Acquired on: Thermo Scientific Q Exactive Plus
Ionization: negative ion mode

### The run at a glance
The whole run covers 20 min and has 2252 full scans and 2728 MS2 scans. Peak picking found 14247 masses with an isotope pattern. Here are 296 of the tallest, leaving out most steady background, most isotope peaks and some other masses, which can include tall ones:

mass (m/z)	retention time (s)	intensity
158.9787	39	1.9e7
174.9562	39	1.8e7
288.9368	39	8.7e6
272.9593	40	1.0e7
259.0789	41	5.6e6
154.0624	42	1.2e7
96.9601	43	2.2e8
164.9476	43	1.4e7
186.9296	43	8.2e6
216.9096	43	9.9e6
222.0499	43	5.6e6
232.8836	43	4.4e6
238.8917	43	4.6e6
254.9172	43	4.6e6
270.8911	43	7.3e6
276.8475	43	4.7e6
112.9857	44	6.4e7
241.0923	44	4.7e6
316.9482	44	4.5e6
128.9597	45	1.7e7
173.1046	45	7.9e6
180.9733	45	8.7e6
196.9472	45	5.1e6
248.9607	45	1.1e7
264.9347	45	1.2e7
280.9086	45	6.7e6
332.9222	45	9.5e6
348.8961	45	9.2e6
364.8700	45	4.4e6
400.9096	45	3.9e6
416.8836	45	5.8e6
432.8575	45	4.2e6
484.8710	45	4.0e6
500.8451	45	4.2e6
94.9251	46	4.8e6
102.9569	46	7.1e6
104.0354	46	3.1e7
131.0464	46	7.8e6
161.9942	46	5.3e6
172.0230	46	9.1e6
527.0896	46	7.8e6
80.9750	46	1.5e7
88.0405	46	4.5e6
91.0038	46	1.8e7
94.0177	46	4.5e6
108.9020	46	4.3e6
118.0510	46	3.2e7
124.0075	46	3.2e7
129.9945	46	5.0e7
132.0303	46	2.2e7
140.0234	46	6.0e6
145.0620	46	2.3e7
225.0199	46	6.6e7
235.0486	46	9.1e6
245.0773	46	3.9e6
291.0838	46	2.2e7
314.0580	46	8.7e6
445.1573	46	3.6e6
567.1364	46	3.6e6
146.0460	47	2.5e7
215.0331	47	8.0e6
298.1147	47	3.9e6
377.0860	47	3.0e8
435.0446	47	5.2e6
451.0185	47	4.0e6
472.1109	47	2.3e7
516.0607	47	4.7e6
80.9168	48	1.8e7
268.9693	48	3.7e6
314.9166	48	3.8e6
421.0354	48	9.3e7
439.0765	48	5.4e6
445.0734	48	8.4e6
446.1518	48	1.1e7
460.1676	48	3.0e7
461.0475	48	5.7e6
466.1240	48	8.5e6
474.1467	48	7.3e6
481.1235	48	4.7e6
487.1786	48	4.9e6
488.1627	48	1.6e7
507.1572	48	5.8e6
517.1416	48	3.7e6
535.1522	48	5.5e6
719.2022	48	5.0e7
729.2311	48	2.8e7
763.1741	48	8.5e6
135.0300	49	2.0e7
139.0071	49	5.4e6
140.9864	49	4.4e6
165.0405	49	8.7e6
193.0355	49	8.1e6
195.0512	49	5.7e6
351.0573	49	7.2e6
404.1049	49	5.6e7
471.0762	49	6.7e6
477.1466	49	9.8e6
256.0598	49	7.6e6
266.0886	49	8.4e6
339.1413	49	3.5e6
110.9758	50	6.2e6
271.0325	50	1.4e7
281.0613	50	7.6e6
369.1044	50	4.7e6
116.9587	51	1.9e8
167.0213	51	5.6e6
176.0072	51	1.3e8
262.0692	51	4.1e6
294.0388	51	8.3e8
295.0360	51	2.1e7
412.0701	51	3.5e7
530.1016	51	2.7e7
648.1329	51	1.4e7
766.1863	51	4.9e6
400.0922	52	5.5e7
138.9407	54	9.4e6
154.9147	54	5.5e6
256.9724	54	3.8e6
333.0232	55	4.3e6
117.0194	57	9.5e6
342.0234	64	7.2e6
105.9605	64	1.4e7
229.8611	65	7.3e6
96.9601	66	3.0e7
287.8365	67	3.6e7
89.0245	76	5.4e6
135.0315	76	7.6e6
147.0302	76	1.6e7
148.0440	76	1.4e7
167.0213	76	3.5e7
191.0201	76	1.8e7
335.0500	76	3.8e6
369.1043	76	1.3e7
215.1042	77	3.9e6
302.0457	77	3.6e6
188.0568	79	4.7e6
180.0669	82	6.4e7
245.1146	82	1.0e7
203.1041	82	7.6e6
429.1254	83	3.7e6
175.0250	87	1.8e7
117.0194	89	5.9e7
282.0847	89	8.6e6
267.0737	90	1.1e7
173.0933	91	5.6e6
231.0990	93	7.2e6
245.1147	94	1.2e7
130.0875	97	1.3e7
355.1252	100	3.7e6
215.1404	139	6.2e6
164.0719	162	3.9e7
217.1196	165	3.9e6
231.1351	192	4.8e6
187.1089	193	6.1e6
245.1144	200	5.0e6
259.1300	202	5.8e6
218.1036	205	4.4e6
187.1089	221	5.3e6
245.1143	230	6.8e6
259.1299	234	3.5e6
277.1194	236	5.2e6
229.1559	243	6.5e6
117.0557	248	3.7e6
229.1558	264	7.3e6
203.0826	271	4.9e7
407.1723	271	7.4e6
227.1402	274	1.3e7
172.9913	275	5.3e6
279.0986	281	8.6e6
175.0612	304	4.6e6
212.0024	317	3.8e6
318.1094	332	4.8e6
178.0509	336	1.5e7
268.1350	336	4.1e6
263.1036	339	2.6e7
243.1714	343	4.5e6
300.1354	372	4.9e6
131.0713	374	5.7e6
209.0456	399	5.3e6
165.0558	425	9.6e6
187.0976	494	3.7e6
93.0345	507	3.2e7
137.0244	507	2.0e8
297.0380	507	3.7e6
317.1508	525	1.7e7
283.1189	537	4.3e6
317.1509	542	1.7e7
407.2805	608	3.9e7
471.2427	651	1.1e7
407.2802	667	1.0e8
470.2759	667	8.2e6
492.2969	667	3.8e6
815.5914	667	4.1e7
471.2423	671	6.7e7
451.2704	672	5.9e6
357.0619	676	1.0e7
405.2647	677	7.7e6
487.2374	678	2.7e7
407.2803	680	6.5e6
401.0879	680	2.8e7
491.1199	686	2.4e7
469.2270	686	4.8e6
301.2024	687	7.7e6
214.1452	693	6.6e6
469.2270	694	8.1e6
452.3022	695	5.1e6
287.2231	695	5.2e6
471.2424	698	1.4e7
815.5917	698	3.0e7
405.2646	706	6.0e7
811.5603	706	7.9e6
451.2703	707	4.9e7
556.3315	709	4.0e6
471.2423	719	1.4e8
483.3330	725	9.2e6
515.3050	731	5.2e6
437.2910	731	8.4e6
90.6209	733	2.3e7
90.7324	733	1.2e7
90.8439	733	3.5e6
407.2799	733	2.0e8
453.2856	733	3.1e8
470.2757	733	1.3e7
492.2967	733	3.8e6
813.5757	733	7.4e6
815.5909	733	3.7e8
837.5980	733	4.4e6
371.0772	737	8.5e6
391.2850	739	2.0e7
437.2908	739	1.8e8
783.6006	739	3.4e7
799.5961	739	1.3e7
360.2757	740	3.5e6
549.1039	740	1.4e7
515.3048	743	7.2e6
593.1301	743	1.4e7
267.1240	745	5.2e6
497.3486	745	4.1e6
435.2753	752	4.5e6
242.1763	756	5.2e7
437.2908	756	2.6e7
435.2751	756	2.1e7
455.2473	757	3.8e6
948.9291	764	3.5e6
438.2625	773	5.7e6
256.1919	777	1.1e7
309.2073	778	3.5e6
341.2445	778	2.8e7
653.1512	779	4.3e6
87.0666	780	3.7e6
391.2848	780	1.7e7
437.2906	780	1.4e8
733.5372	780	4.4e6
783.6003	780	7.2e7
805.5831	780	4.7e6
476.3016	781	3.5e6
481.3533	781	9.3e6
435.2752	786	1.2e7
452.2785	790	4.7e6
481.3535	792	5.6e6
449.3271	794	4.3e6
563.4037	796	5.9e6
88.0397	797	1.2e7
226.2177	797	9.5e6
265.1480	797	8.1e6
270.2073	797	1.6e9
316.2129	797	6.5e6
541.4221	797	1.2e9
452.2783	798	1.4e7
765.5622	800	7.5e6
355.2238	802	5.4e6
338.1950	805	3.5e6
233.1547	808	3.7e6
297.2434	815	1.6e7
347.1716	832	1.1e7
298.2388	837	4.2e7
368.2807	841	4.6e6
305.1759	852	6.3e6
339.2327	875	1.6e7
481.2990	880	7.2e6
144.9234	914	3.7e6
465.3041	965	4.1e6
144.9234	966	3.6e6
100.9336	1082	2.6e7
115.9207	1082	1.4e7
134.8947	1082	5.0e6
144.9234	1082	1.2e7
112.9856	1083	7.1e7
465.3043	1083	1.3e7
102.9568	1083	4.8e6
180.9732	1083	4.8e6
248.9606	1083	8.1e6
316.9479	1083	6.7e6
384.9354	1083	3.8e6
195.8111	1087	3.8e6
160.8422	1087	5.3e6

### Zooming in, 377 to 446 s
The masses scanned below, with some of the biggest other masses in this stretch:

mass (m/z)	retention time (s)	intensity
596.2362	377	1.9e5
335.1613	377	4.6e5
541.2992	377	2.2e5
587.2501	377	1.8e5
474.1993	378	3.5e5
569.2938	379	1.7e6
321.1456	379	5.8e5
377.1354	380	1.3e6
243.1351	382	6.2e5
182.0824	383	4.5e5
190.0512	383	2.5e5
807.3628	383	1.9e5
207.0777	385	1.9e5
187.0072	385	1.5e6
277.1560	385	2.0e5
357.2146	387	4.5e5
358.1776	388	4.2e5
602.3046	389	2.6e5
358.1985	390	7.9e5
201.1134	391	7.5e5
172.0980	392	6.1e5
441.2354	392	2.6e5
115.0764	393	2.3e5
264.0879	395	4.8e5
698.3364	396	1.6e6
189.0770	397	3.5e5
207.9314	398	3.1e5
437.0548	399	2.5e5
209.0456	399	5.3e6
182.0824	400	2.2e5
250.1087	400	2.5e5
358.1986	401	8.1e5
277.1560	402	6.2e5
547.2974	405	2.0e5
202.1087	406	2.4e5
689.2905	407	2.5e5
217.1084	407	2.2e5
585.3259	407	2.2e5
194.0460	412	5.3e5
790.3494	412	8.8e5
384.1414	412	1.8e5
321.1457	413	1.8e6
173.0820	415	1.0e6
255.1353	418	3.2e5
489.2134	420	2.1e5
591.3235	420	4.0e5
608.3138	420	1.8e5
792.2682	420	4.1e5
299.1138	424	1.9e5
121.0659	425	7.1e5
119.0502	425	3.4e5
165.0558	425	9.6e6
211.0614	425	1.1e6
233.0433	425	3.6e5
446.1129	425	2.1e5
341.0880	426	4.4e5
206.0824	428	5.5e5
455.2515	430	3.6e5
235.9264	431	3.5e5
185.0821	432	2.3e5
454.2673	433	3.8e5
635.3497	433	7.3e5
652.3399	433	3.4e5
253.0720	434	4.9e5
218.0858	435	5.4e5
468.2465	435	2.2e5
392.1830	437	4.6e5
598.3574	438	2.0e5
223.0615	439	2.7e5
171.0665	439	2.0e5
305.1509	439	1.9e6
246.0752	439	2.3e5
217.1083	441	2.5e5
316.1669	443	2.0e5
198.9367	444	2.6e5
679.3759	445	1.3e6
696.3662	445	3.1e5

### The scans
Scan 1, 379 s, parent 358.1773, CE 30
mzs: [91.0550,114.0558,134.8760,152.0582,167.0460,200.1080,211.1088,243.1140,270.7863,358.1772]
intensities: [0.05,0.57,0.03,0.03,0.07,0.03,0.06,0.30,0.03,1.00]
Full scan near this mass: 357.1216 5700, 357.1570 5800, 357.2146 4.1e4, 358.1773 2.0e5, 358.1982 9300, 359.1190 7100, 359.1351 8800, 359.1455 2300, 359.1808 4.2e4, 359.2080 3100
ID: The ion is C19H24N3O4-. (p = 0.99). Class: Polypeptides.
Annotated peaks:
- 358.1772: C19H24N3O4- (precursor)
- 243.1140: C14H15N2O2-
- 211.1088: C10H15N2O3-
- 200.1080: C13H14NO-
- 167.0460: C7H7N2O3-
- 114.0558: C5H8NO2-
- 91.0550: C7H7-

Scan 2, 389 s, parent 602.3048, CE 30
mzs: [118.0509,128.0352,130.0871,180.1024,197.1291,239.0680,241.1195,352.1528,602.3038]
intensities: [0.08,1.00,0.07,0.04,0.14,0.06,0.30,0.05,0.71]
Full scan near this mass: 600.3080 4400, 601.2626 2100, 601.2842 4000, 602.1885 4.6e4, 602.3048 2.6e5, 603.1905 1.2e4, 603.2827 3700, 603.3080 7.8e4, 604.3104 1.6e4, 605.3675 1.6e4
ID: Not annotated.

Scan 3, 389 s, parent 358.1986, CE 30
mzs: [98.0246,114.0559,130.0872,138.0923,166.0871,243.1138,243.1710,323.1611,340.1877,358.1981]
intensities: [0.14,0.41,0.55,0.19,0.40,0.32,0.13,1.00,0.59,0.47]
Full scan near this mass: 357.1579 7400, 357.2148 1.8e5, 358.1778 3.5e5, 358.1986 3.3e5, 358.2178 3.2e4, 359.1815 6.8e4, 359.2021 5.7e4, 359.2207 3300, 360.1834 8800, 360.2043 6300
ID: [M-H]- of C16H29N3O6; a weak lead is Asp-Ile-Leu, CCC(C)C(NC(=O)C(N)CC(=O)O)C(=O)NC(CC(C)C)C(=O)O or something close to it. (p = 0.50) Class: Polypeptides. The spectrum may be mixed.
Chance of each structure for C16H29N3O6 [M-H]-:
- Asp-Ile-Leu, CCC(C)C(NC(=O)C(N)CC(=O)O)C(=O)NC(CC(C)C)C(=O)O, p=0.08
- Asp-Ile-Ile, CCC(C)C(NC(=O)C(NC(=O)C(N)CC(=O)O)C(C)CC)C(=O)O, p=0.06
- Asp-Leu-Ile, CCC(C)C(NC(=O)C(CC(C)C)NC(=O)C(N)CC(=O)O)C(=O)O, p=0.06
- none of these, p=0.80
Annotated peaks:
- 358.1981: C16H28N3O6- (precursor)
- 340.1877: C16H26N3O5-
- 323.1611: C16H23N2O5-
- 243.1710: C12H23N2O3-
- 243.1138: C14H15N2O2-
- 166.0871: C9H12NO2-
- 138.0923: C8H12NO-
- 130.0872: C6H12NO2-
- 114.0559: C5H8NO2-
- 98.0246: C4H4NO2-

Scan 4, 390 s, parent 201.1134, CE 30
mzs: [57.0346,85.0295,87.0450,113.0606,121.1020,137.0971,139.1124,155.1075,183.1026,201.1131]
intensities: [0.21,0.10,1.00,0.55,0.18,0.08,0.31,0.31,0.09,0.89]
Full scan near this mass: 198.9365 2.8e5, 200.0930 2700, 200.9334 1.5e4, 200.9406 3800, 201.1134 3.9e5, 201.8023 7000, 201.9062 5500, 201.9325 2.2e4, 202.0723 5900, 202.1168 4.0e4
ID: The ion is C10H17O4-. (p = 1.00). Class: Fatty Acyls.
Annotated peaks:
- 201.1131: C10H17O4- (precursor)
- 183.1026: C10H15O3-
- 155.1075: C9H15O2-
- 139.1124: C9H15O-
- 137.0971: C9H13O-
- 121.1020: C9H13-
- 113.0606: C6H9O2-
- 87.0450: C4H7O2-
- 85.0295: C4H5O2-
- 57.0346: C3H5O-

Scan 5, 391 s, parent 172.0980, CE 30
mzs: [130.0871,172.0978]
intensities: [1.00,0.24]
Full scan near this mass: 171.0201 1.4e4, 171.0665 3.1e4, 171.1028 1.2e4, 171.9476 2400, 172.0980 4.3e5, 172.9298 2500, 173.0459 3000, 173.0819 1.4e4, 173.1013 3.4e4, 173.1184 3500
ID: [M-H]- of C8H15NO3; a weak lead is N-acetyl-l-leucine, CC(=O)NC(CC(C)C)C(=O)O or something close to it. (p = 0.52). Class: Carboxylic acids and derivatives.
Annotated peaks:
- 172.0978: C8H14NO3- (precursor)
- 130.0871: C6H12NO2-

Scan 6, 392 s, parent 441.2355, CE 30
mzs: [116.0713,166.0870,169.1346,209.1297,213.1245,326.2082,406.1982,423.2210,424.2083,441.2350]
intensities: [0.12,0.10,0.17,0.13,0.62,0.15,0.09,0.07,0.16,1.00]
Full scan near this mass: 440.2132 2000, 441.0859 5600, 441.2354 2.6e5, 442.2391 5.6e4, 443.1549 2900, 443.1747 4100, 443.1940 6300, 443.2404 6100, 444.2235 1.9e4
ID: Likely formula C20H34N4O7 ([M-H]-, ion C20H33N4O7-). (p = 0.99). Class: Polypeptides.
Chance of each structure for C20H34N4O7 [M-H]-:
- CC(C)CC(NC(=O)C(N)CC(=O)O)C(=O)N1CCCC1C(=O)NC(C(=O)O)C(C)C (in silico), p=0.12
- CCC(C)C(NC(=O)C(N)CC(=O)O)C(=O)N1CCCC1C(=O)NC(C(=O)O)C(C)C (in silico), p=0.10
- none of these, p=0.78
Annotated peaks:
- 441.2350: C20H33N4O7- (precursor)
- 424.2083: C20H30N3O7-
- 406.1982: C20H28N3O6-
- 326.2082: C16H28N3O4-
- 213.1245: C10H17N2O3-
- 209.1297: C11H17N2O2-
- 169.1346: C9H17N2O-
- 166.0870: C9H12NO2-
- 116.0713: C5H10NO2-

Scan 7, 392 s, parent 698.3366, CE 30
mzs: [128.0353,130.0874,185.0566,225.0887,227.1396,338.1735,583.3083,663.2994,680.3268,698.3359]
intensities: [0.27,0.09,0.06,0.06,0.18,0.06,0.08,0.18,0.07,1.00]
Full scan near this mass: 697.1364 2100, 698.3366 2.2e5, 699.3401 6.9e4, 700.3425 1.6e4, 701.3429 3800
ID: Precursor loses H2O + NH3 to 663.2994.

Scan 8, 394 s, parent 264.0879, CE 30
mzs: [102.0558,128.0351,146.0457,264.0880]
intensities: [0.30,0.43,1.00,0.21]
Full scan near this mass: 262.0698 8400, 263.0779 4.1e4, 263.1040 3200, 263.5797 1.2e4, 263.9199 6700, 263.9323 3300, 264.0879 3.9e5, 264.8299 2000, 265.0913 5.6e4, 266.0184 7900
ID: C13H15NO5, seen as [M-H]-; assigned to N-Phenylacetylglutamic acid, O=C(O)CCC(NC(=O)Cc1ccccc1)C(=O)O. (p = 0.93). Class: Carboxylic acids and derivatives.
Chance of each structure for C13H15NO5 [M-H]-:
- N-Phenylacetylglutamic acid, O=C(O)CCC(NC(=O)Cc1ccccc1)C(=O)O, p=0.93
- none of these, p=0.07
Annotated peaks:
- 264.0880: C13H14NO5- (precursor)
- 146.0457: C5H8NO4- (*NC(CCC(=O)O)C(=O)O)
- 128.0351: C5H6NO3-
- 102.0558: C4H8NO2-

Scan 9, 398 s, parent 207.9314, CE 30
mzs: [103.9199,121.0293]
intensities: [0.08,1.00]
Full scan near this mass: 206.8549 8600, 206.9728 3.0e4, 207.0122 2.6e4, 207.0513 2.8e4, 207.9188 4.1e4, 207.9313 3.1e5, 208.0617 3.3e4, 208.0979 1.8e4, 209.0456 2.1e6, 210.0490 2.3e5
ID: Reads as inorganic or metal-containing ion. (p = 0.80)

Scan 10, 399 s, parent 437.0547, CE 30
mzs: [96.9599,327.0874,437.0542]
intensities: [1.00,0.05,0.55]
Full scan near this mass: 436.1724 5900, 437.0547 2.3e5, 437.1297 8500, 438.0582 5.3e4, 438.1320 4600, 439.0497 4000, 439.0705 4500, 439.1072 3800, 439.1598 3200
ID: Formula candidates: C19H17O10S- 0.89. If right, neutral C19H18O10S, [M-H]-. Under C19H17O10S-: assigned product ions: 327.0874 C18H15O6-, 96.9599 HO4S-.

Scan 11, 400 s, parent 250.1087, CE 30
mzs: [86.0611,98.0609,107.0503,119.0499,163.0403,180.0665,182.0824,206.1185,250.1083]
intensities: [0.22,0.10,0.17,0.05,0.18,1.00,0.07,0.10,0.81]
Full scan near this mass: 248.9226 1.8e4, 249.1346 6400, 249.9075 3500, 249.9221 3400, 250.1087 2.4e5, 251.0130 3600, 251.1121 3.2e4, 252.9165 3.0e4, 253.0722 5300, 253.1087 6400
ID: [M-H]- of C13H17NO4; best candidate, uncertain: Tyr-C4:0, CCCC(=O)NC(Cc1ccc(O)cc1)C(=O)O. (p = 0.69). Class: Carboxylic acids and derivatives.
Chance of each structure for C13H17NO4 [M-H]-:
- Tyr-C4:0, CCCC(=O)NC(Cc1ccc(O)cc1)C(=O)O, p=0.69
- CC(C)C(=O)NC(Cc1ccc(O)cc1)C(=O)O, p=0.08
- none of these, p=0.23
Annotated peaks:
- 250.1083: C13H16NO4- (precursor)
- 206.1185: C12H16NO2-
- 182.0824: C9H12NO3-
- 180.0665: C9H10NO3-
- 163.0403: C9H7O3-
- 119.0499: C8H7O-
- 107.0503: C7H7O-
- 98.0609: C5H8NO-
- 86.0611: C4H8NO-

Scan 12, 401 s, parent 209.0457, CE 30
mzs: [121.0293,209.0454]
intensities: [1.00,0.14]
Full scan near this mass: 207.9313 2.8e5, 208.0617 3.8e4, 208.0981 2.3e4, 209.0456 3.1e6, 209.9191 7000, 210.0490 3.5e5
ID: [M-H]- of C10H10O5; a weak lead is 4-[(2-hydroxyethoxy)carbonyl]benzoic acid, O=C(O)c1ccc(C(=O)OCCO)cc1 or something close to it. (p = 0.51). Class: Benzene and substituted derivatives.
Chance of each structure for C10H10O5 [M-H]-:
- 4-[(2-hydroxyethoxy)carbonyl]benzoic acid, O=C(O)c1ccc(C(=O)OCCO)cc1, p=0.46
- none of these, p=0.54
Annotated peaks:
- 209.0454: C10H9O5- (precursor)
- 121.0293: C7H5O2-

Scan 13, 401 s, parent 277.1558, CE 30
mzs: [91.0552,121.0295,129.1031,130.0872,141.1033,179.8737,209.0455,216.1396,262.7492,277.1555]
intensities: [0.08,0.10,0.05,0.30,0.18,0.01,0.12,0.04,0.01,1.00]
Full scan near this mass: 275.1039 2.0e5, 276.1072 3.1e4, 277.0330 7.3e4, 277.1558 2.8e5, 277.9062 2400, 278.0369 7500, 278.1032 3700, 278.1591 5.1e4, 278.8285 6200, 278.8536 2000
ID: [M-H]- of C15H22N2O3; a weak lead is H-Phe-Leu-OH, CC(C)CC(NC(=O)C(N)Cc1ccccc1)C(=O)O or something close to it. (p = 0.65). Class: Carboxylic acids and derivatives.
Chance of each structure for C15H22N2O3 [M-H]-:
- H-Phe-Leu-OH, CC(C)CC(NC(=O)C(N)Cc1ccccc1)C(=O)O, p=0.13
- Phenylalanylisoleucine, CCC(C)C(NC(=O)C(N)Cc1ccccc1)C(=O)O, p=0.12
- none of these, p=0.75
Annotated peaks:
- 277.1555: C15H21N2O3- (precursor)
- 216.1396: C14H18NO-
- 141.1033: C7H13N2O-
- 130.0872: C6H12NO2-
- 129.1031: C6H13N2O-
- 121.0295: C7H5O2-
- 91.0552: C7H7-

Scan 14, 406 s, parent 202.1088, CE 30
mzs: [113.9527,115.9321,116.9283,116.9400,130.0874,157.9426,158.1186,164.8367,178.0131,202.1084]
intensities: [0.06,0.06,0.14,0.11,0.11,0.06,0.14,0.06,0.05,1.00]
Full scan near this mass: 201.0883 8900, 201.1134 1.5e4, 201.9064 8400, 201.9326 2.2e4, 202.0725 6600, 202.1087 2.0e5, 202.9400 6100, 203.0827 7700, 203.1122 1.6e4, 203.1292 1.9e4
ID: The ion is C9H16NO4-. This scan alone may not settle the call.

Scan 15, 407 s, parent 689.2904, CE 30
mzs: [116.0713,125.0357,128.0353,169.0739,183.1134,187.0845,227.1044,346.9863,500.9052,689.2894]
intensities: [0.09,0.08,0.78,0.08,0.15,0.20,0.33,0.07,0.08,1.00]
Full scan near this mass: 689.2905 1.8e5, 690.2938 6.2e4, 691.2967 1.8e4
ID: No confident match or formula.

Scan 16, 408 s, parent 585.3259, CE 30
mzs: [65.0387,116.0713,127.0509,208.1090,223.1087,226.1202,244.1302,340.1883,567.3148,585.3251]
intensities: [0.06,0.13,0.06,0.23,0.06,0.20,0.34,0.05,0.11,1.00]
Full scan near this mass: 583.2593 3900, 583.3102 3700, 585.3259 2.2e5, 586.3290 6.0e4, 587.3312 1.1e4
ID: Likely formula C26H46N6O9 ([M-H]-, ion C26H45N6O9-). (p = 0.98). Class: Carboxylic acids and derivatives.
Annotated peaks:
- 585.3251: C26H45N6O9- (precursor)
- 567.3148: C26H43N6O8-
- 340.1883: C16H26N3O5-
- 244.1302: C10H18N3O4-
- 226.1202: C10H16N3O3-
- 223.1087: C11H15N2O3-
- 208.1090: C10H14N3O2-
- 127.0509: C5H7N2O2-
- 116.0713: C5H10NO2-
- 65.0387: C5H5-

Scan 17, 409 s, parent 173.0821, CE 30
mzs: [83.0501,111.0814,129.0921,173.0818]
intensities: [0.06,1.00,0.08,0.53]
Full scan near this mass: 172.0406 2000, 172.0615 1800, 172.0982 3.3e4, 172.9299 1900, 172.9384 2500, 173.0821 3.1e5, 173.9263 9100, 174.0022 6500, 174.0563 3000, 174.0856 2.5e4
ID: Likely Suberic acid, O=C(O)CCCCCCC(=O)O (C8H14O4, [M-H]-). (p = 0.81). Class: Fatty Acyls.
Chance of each structure for C8H14O4 [M-H]-:
- Suberic acid, O=C(O)CCCCCCC(=O)O, p=0.81
- none of these, p=0.19
Annotated peaks:
- 173.0818: C8H13O4- (precursor)
- 129.0921: C7H13O2-
- 111.0814: C7H11O-
- 83.0501: C5H7O-

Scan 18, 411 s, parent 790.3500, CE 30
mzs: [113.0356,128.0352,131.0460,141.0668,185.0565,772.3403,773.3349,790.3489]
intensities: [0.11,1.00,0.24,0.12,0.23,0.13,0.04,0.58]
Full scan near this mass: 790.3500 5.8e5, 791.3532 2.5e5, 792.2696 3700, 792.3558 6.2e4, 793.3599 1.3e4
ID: Precursor loses H2O to 772.3403.

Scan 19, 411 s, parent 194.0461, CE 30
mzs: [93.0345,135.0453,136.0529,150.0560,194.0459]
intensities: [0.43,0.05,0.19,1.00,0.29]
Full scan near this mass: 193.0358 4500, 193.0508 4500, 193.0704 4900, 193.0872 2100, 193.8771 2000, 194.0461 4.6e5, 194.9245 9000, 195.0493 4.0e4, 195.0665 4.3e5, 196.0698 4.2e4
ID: Neutral formula C9H9NO4 ([M-H]-); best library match Salicyluric acid, SMILES O=C(O)CN=C(O)c1ccccc1O. Compound class: Organic acids and derivatives > Carboxylic acids and derivatives.
Annotated peaks:
- 194.0459: C9H8NO4- (precursor)
- 150.0560: C8H8NO2-
- 93.0345: C6H5O- (*c1ccccc1O)

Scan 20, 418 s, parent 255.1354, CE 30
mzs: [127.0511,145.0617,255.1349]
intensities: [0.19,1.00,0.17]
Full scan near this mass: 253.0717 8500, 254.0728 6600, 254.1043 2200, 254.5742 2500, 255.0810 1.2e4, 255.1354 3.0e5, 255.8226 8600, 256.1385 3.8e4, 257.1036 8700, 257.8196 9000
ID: Likely formula C12H20N2O4 ([M-H]-, ion C12H19N2O4-). (p = 0.99). Class: Carboxylic acids and derivatives.
Chance of each structure for C12H20N2O4 [M-H]-:
- 5-amino-2-(hept-3-enoylamino)-5-oxopentanoic acid, CCCC=CCC(=O)NC(CCC(N)=O)C(=O)O (in silico), p=0.14
- N(2)-[(2E)-3-methylhex-2-enoyl]-glutamine, CCCC(C)=CC(=O)NC(CCC(N)=O)C(=O)O, p=0.11
- none of these, p=0.75
Annotated peaks:
- 255.1349: C12H19N2O4- (precursor)
- 145.0617: C5H9N2O3-
- 127.0511: C5H7N2O2-

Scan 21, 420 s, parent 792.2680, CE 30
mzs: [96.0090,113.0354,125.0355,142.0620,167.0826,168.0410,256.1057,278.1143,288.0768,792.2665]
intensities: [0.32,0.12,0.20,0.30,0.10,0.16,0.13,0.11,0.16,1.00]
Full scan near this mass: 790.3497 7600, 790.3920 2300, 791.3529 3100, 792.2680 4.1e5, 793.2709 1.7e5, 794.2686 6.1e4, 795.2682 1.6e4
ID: No confident match or formula.

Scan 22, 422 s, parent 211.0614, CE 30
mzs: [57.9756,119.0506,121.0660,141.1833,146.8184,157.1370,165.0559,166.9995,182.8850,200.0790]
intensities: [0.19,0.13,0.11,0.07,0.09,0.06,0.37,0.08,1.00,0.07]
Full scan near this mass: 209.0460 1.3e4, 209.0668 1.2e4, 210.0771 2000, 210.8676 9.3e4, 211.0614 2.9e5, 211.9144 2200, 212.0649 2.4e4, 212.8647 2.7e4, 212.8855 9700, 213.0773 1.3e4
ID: The ion is C10H11O5-. This scan alone may not settle the call. Some main peaks are unassigned, so the spectrum may be mixed.

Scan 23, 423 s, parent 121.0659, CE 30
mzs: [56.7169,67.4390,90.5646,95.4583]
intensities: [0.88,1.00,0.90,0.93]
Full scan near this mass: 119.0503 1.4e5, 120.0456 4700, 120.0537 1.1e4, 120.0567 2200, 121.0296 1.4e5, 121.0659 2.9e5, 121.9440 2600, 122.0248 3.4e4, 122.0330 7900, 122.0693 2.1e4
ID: Comes out with scan 22, which has this ion among its fragments, so it may be a piece formed before the scan. Without that clue: The ion is C8H9O-. This scan alone may not settle the call. Some main peaks are unassigned, so the spectrum may be mixed.

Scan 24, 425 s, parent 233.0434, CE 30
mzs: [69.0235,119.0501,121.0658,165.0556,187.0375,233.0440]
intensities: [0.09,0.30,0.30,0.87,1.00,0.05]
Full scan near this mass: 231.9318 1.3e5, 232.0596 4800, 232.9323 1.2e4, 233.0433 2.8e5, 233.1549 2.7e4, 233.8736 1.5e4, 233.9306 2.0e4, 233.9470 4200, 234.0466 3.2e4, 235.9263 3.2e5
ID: Comes out with scan 22, and the two masses fit one molecule, C9H10O3, as [M+HCOO]- there and [M-H+HCOONa]- here. That would make the ion C10H10NaO5-.
Annotated peaks:
- 233.0440: C10H10NaO5- (precursor)
- 187.0375: C9H8NaO3-
- 165.0556: C9H9O3-
- 121.0658: C8H9O-
- 119.0501: C8H7O-

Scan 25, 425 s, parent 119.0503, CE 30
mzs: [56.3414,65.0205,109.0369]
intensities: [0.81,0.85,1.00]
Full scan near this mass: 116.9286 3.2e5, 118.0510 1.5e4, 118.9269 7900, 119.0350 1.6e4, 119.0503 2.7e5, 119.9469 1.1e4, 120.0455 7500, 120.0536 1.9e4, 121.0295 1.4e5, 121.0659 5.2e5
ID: Appears at about the same time as scan 22, whose fragments include this mass, so it may be a piece formed before the scan. Without that clue: Tentative composition C8H7O-. This scan alone may not settle the call. Some main peaks are unassigned, so the spectrum may be mixed.

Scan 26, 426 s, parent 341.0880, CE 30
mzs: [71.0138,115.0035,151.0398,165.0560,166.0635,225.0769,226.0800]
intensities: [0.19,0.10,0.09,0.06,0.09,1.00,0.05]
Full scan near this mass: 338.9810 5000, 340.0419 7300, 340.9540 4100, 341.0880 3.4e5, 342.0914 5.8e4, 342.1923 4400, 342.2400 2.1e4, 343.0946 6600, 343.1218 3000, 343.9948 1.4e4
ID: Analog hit: Sinapoyl malate | COc1cc(C=CC(=O)OC(CC(=O)O)C(=O)O)cc(OC)c1O | [M-H]- | delta +2.0157 | +H2. Likely C15H18O9, observed as [M-H]-. Suggests two more hydrogens (a reduced form). The scaffold is a hypothesis.
Annotated peaks:
- 225.0769: C11H13O5-
- 165.0560: C9H9O3-
- 151.0398: C8H7O3-
- 115.0035: C4H3O4-
- 71.0138: C3H3O2-

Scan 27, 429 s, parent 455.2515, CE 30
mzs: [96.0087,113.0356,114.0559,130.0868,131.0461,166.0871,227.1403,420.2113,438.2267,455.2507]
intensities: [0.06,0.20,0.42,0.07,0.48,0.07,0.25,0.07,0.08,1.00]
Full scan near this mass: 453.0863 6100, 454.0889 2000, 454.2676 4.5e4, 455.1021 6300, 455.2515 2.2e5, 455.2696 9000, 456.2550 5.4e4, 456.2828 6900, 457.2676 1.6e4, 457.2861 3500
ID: Tentative composition C21H35N4O7-. (p = 0.89).
Chance of each structure for C21H36N4O7 [M-H]-:
- CCC(C)C(NC(=O)C(N)CC(=O)O)C(=O)NC(C(=O)N1CCCC1C(=O)O)C(C)CC (in silico), p=0.04
- CC(C)CC(NC(=O)C(N)CC(=O)O)C(=O)NC(CC(C)C)C(=O)N1CCCC1C(=O)O (in silico), p=0.03
- CCC(C)C(NC(=O)C(CC(C)C)NC(=O)C(N)CC(=O)O)C(=O)N1CCCC1C(=O)O (in silico), p=0.03
- CCC(C)C(NC(=O)C(N)CC(=O)O)C(=O)NC(CC(C)C)C(=O)N1CCCC1C(=O)O (in silico), p=0.03
- none of these, p=0.87
Annotated peaks:
- 455.2507: C21H35N4O7- (precursor)
- 227.1403: C11H19N2O3-
- 166.0871: C9H12NO2-
- 131.0461: C4H7N2O3-
- 130.0868: C6H12NO2-
- 114.0559: C5H8NO2-
- 113.0356: C4H5N2O2-
- 96.0087: C4H2NO2-

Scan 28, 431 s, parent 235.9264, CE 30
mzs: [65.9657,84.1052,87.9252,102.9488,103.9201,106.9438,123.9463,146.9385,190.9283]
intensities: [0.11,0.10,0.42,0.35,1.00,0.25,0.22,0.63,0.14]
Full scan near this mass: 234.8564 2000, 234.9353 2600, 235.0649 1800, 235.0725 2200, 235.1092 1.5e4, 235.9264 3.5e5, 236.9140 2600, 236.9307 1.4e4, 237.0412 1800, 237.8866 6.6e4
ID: Reads as inorganic or metal-containing ion. (p = 0.80)

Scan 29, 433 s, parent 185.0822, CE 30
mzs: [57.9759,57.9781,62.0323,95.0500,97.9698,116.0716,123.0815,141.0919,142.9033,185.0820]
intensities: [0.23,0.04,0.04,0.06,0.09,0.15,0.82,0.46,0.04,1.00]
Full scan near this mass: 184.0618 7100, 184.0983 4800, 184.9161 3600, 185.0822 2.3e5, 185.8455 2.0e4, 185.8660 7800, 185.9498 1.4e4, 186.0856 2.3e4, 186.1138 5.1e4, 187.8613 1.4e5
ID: Likely formula C9H14O4 ([M-H]-, ion C9H13O4-). (p = 0.95).
Annotated peaks:
- 185.0820: C9H13O4- (precursor)
- 141.0919: C8H13O2-
- 123.0815: C8H11O-
- 95.0500: C6H7O-

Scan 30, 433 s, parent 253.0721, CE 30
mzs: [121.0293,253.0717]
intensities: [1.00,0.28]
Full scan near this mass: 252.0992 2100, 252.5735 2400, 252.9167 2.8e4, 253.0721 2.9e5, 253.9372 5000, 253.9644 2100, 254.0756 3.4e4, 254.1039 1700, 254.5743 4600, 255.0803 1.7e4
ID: Tentative composition C12H13O6-. (p = 0.67).
Chance of each structure for C12H14O6 [M-H]-:
- 4-[2-(2-hydroxyethoxy)ethoxycarbonyl]benzoic acid, O=C(O)c1ccc(C(=O)OCCOCCO)cc1, p=0.18
- 4-(2,4-dihydroxybutoxycarbonyl)benzoic acid, O=C(O)c1ccc(C(=O)OCC(O)CCO)cc1, p=0.03
- none of these, p=0.79
Annotated peaks:
- 253.0717: C12H13O6- (precursor)
- 121.0293: C7H5O2-

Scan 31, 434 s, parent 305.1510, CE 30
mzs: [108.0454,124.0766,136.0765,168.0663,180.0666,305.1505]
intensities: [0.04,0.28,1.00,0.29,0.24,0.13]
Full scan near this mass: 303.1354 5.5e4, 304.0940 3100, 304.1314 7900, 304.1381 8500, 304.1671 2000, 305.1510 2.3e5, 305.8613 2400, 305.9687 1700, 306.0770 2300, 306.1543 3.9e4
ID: The ion is C16H21N2O4-. (p = 0.91).
Annotated peaks:
- 305.1505: C16H21N2O4- (precursor)
- 180.0666: C9H10NO3-
- 168.0663: C8H10NO3-
- 136.0765: C8H10NO-
- 124.0766: C7H10NO-
- 108.0454: C6H6NO-

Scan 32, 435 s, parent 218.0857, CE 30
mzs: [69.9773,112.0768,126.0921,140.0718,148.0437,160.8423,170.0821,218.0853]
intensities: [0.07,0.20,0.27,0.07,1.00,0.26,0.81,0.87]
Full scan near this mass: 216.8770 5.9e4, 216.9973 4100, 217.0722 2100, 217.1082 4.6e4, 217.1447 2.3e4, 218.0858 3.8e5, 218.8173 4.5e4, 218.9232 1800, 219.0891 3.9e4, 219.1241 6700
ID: [M-H]- of C9H17NO3S; best candidate, uncertain: Met-C4:0, CCCC(=O)NC(CCSC)C(=O)O. (p = 0.68). Class: Carboxylic acids and derivatives.
Chance of each structure for C9H17NO3S [M-H]-:
- Met-C4:0, CCCC(=O)NC(CCSC)C(=O)O, p=0.68
- none of these, p=0.32
Annotated peaks:
- 218.0853: C9H16NO3S- (precursor)
- 170.0821: C8H12NO3-
- 148.0437: C5H10NO2S-
- 140.0718: C7H10NO2-
- 126.0921: C7H12NO-
- 112.0768: C6H10NO-

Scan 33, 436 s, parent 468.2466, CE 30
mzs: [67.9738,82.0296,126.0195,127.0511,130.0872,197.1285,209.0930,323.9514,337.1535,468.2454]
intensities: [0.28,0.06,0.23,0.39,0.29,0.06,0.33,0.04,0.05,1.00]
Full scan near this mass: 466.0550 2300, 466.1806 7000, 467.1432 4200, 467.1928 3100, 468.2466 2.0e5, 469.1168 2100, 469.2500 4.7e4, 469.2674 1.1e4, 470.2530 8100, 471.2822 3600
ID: Likely formula C21H35N5O7 ([M-H]-, ion C21H34N5O7-). (p = 0.95). Class: Polypeptides.
Annotated peaks:
- 468.2454: C21H34N5O7- (precursor)
- 209.0930: C10H13N2O3-
- 130.0872: C6H12NO2-
- 127.0511: C5H7N2O2-
- 126.0195: C5H4NO3-
- 82.0296: C4H4NO-

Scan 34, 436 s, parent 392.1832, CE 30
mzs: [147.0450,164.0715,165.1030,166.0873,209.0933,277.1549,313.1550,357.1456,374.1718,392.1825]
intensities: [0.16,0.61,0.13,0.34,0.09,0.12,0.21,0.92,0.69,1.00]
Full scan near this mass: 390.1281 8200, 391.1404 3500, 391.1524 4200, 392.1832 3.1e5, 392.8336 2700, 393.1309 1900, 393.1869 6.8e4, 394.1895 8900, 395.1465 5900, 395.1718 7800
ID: Likely formula C19H27N3O6 ([M-H]-, ion C19H26N3O6-). (p = 0.99). Class: Polypeptides.
Chance of each structure for C19H27N3O6 [M-H]-:
- Asp-Ile-Phe, CCC(C)C(NC(=O)C(N)CC(=O)O)C(=O)NC(Cc1ccccc1)C(=O)O, p=0.20
- Asp-Leu-Phe, CC(C)CC(NC(=O)C(N)CC(=O)O)C(=O)NC(Cc1ccccc1)C(=O)O, p=0.13
- none of these, p=0.67
Annotated peaks:
- 392.1825: C19H26N3O6- (precursor)
- 374.1718: C19H24N3O5-
- 357.1456: C19H21N2O5-
- 313.1550: C18H21N2O3-
- 277.1549: C15H21N2O3-
- 209.0933: C10H13N2O3-
- 166.0873: C9H12NO2-
- 165.1030: C9H13N2O-
- 164.0715: C9H10NO2-
- 147.0450: C9H7O2-

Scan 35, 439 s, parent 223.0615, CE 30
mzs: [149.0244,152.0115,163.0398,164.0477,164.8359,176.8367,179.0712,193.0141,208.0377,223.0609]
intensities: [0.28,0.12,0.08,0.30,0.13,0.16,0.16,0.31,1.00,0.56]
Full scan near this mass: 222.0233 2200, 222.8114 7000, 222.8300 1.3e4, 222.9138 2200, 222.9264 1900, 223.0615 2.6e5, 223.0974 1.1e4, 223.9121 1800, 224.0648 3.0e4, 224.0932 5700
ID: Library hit: Sinapic acid; C11H12O5; [M-H]-; COc1cc(C=CC(=O)O)cc(OC)c1O. (Phenylpropanoids and polyketides > Cinnamic acids and derivatives).
Annotated peaks:
- 223.0609: C11H11O5- (precursor)
- 208.0377: C10H8O5-•
- 193.0141: C9H5O5-
- 179.0712: C10H11O3-
- 164.0477: C9H8O3-•
- 163.0398: C9H7O3- coumarate
- 152.0115: C7H4O4-•
- 149.0244: C8H5O3-

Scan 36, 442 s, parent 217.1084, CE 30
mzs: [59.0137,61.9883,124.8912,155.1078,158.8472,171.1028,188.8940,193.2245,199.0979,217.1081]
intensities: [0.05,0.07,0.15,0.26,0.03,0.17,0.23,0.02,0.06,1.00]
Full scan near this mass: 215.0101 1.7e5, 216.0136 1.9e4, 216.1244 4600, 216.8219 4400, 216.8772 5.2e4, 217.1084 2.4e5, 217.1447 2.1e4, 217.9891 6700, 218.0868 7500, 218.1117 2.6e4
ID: The ion is C10H17O5-. (p = 1.00).
Annotated peaks:
- 217.1081: C10H17O5- (precursor)
- 199.0979: C10H15O4-
- 171.1028: C9H15O3-
- 155.1078: C9H15O2-
- 59.0137: C2H3O2-

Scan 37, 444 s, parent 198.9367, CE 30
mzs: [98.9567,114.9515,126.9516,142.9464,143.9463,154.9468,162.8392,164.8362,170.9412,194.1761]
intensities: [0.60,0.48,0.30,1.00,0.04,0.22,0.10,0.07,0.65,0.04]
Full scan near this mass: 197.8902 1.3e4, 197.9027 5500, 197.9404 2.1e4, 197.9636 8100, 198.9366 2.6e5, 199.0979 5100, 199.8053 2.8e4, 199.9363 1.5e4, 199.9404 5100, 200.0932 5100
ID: Reads as inorganic or metal-containing ion. (p = 0.80)

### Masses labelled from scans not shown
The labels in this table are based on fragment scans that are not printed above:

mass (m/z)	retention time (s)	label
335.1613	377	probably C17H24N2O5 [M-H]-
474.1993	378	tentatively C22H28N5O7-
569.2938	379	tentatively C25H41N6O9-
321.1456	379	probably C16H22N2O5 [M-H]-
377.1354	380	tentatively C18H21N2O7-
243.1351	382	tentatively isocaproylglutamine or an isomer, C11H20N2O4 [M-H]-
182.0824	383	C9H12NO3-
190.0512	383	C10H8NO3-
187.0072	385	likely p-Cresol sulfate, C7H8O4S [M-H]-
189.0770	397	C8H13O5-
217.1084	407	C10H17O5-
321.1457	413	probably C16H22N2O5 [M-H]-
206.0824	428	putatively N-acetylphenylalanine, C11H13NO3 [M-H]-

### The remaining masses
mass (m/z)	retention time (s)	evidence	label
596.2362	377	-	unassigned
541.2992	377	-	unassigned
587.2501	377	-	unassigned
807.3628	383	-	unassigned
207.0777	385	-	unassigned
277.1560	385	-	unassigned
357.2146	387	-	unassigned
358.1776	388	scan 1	C19H24N3O4-
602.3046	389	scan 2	unassigned
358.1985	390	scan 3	tentatively Asp-Ile-Leu or an isomer, C16H29N3O6 [M-H]- (the spectrum may be mixed)
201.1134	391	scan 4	C10H17O4-
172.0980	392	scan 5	tentatively N-acetyl-l-leucine or an isomer, C8H15NO3 [M-H]-
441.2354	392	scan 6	probably C20H34N4O7 [M-H]-
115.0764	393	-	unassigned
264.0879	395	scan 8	N-Phenylacetylglutamic acid, C13H15NO5 [M-H]-
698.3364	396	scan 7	unassigned
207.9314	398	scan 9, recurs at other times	probably an inorganic or metal-containing ion (perhaps background, or a peak's tail)
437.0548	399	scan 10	unassigned
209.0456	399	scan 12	tentatively 4-[(2-hydroxyethoxy)carbonyl]benzoic acid or an isomer, C10H10O5 [M-H]-, usually a lab contaminant
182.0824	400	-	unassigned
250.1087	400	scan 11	tentatively Tyr-C4:0, C13H17NO4 [M-H]-
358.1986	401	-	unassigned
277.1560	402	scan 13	tentatively H-Phe-Leu-OH or an isomer, C15H22N2O3 [M-H]-
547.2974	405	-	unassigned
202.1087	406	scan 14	probably C9H16NO4-
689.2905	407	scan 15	unassigned
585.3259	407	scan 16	probably C26H46N6O9 [M-H]-
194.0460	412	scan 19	putatively Salicyluric acid, C9H9NO4 [M-H]-
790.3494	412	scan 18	unassigned
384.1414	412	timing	probably [M+NO3]- of the molecule that gives 321.1457 (C16H22N2O5)
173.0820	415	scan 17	likely Suberic acid, C8H14O4 [M-H]-
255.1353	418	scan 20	probably C12H20N2O4 [M-H]-
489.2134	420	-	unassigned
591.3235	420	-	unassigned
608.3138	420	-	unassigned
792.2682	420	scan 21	unassigned
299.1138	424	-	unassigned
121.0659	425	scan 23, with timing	C8H9O-, probably an in-source fragment of the molecule that gives 211.0614 (C9H10O3)
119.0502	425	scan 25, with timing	C8H7O-, probably an in-source fragment of the molecule that gives 211.0614 (C9H10O3)
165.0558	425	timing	probably [M-H]- of the molecule that gives 211.0614 (C9H10O3)
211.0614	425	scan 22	probably C10H11O5- (the spectrum may be mixed), which with 165.0558, 233.0433, 119.0502 and 121.0659 fits [M+HCOO]- of C9H10O3
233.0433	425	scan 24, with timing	probably [M-H+HCOONa]- of the molecule that gives 211.0614 (C9H10O3)
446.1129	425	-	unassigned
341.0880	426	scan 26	probably C15H18O9 [M-H]-
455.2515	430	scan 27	tentatively C21H35N4O7-
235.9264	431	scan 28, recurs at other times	probably an inorganic or metal-containing ion (perhaps background, or a peak's tail)
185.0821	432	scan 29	probably C9H14O4 [M-H]-
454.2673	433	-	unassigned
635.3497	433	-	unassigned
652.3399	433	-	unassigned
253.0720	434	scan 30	tentatively C12H13O6-
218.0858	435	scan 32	tentatively Met-C4:0, C9H17NO3S [M-H]-
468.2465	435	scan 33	probably C21H35N5O7 [M-H]-
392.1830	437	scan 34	probably C19H27N3O6 [M-H]-
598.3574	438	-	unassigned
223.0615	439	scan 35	putatively Sinapic acid, C11H12O5 [M-H]-
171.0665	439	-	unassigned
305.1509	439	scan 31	C16H21N2O4-
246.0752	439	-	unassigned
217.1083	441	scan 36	C10H17O5-
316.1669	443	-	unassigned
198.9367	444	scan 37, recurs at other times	probably an inorganic or metal-containing ion (perhaps background, or a peak's tail)
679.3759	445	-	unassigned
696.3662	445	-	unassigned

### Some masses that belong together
- At 413 s, 2 masses probably come from one molecule, C16H22N2O5: 321.1457 [M-H]- and 384.1414 [M+NO3]-.
- At 425 s, 5 masses probably come from one molecule, C9H10O3: 211.0614 [M+HCOO]-, 165.0558 [M-H]-, 233.0433 [M-H+HCOONa]-, 119.0502 fragment and 121.0659 fragment.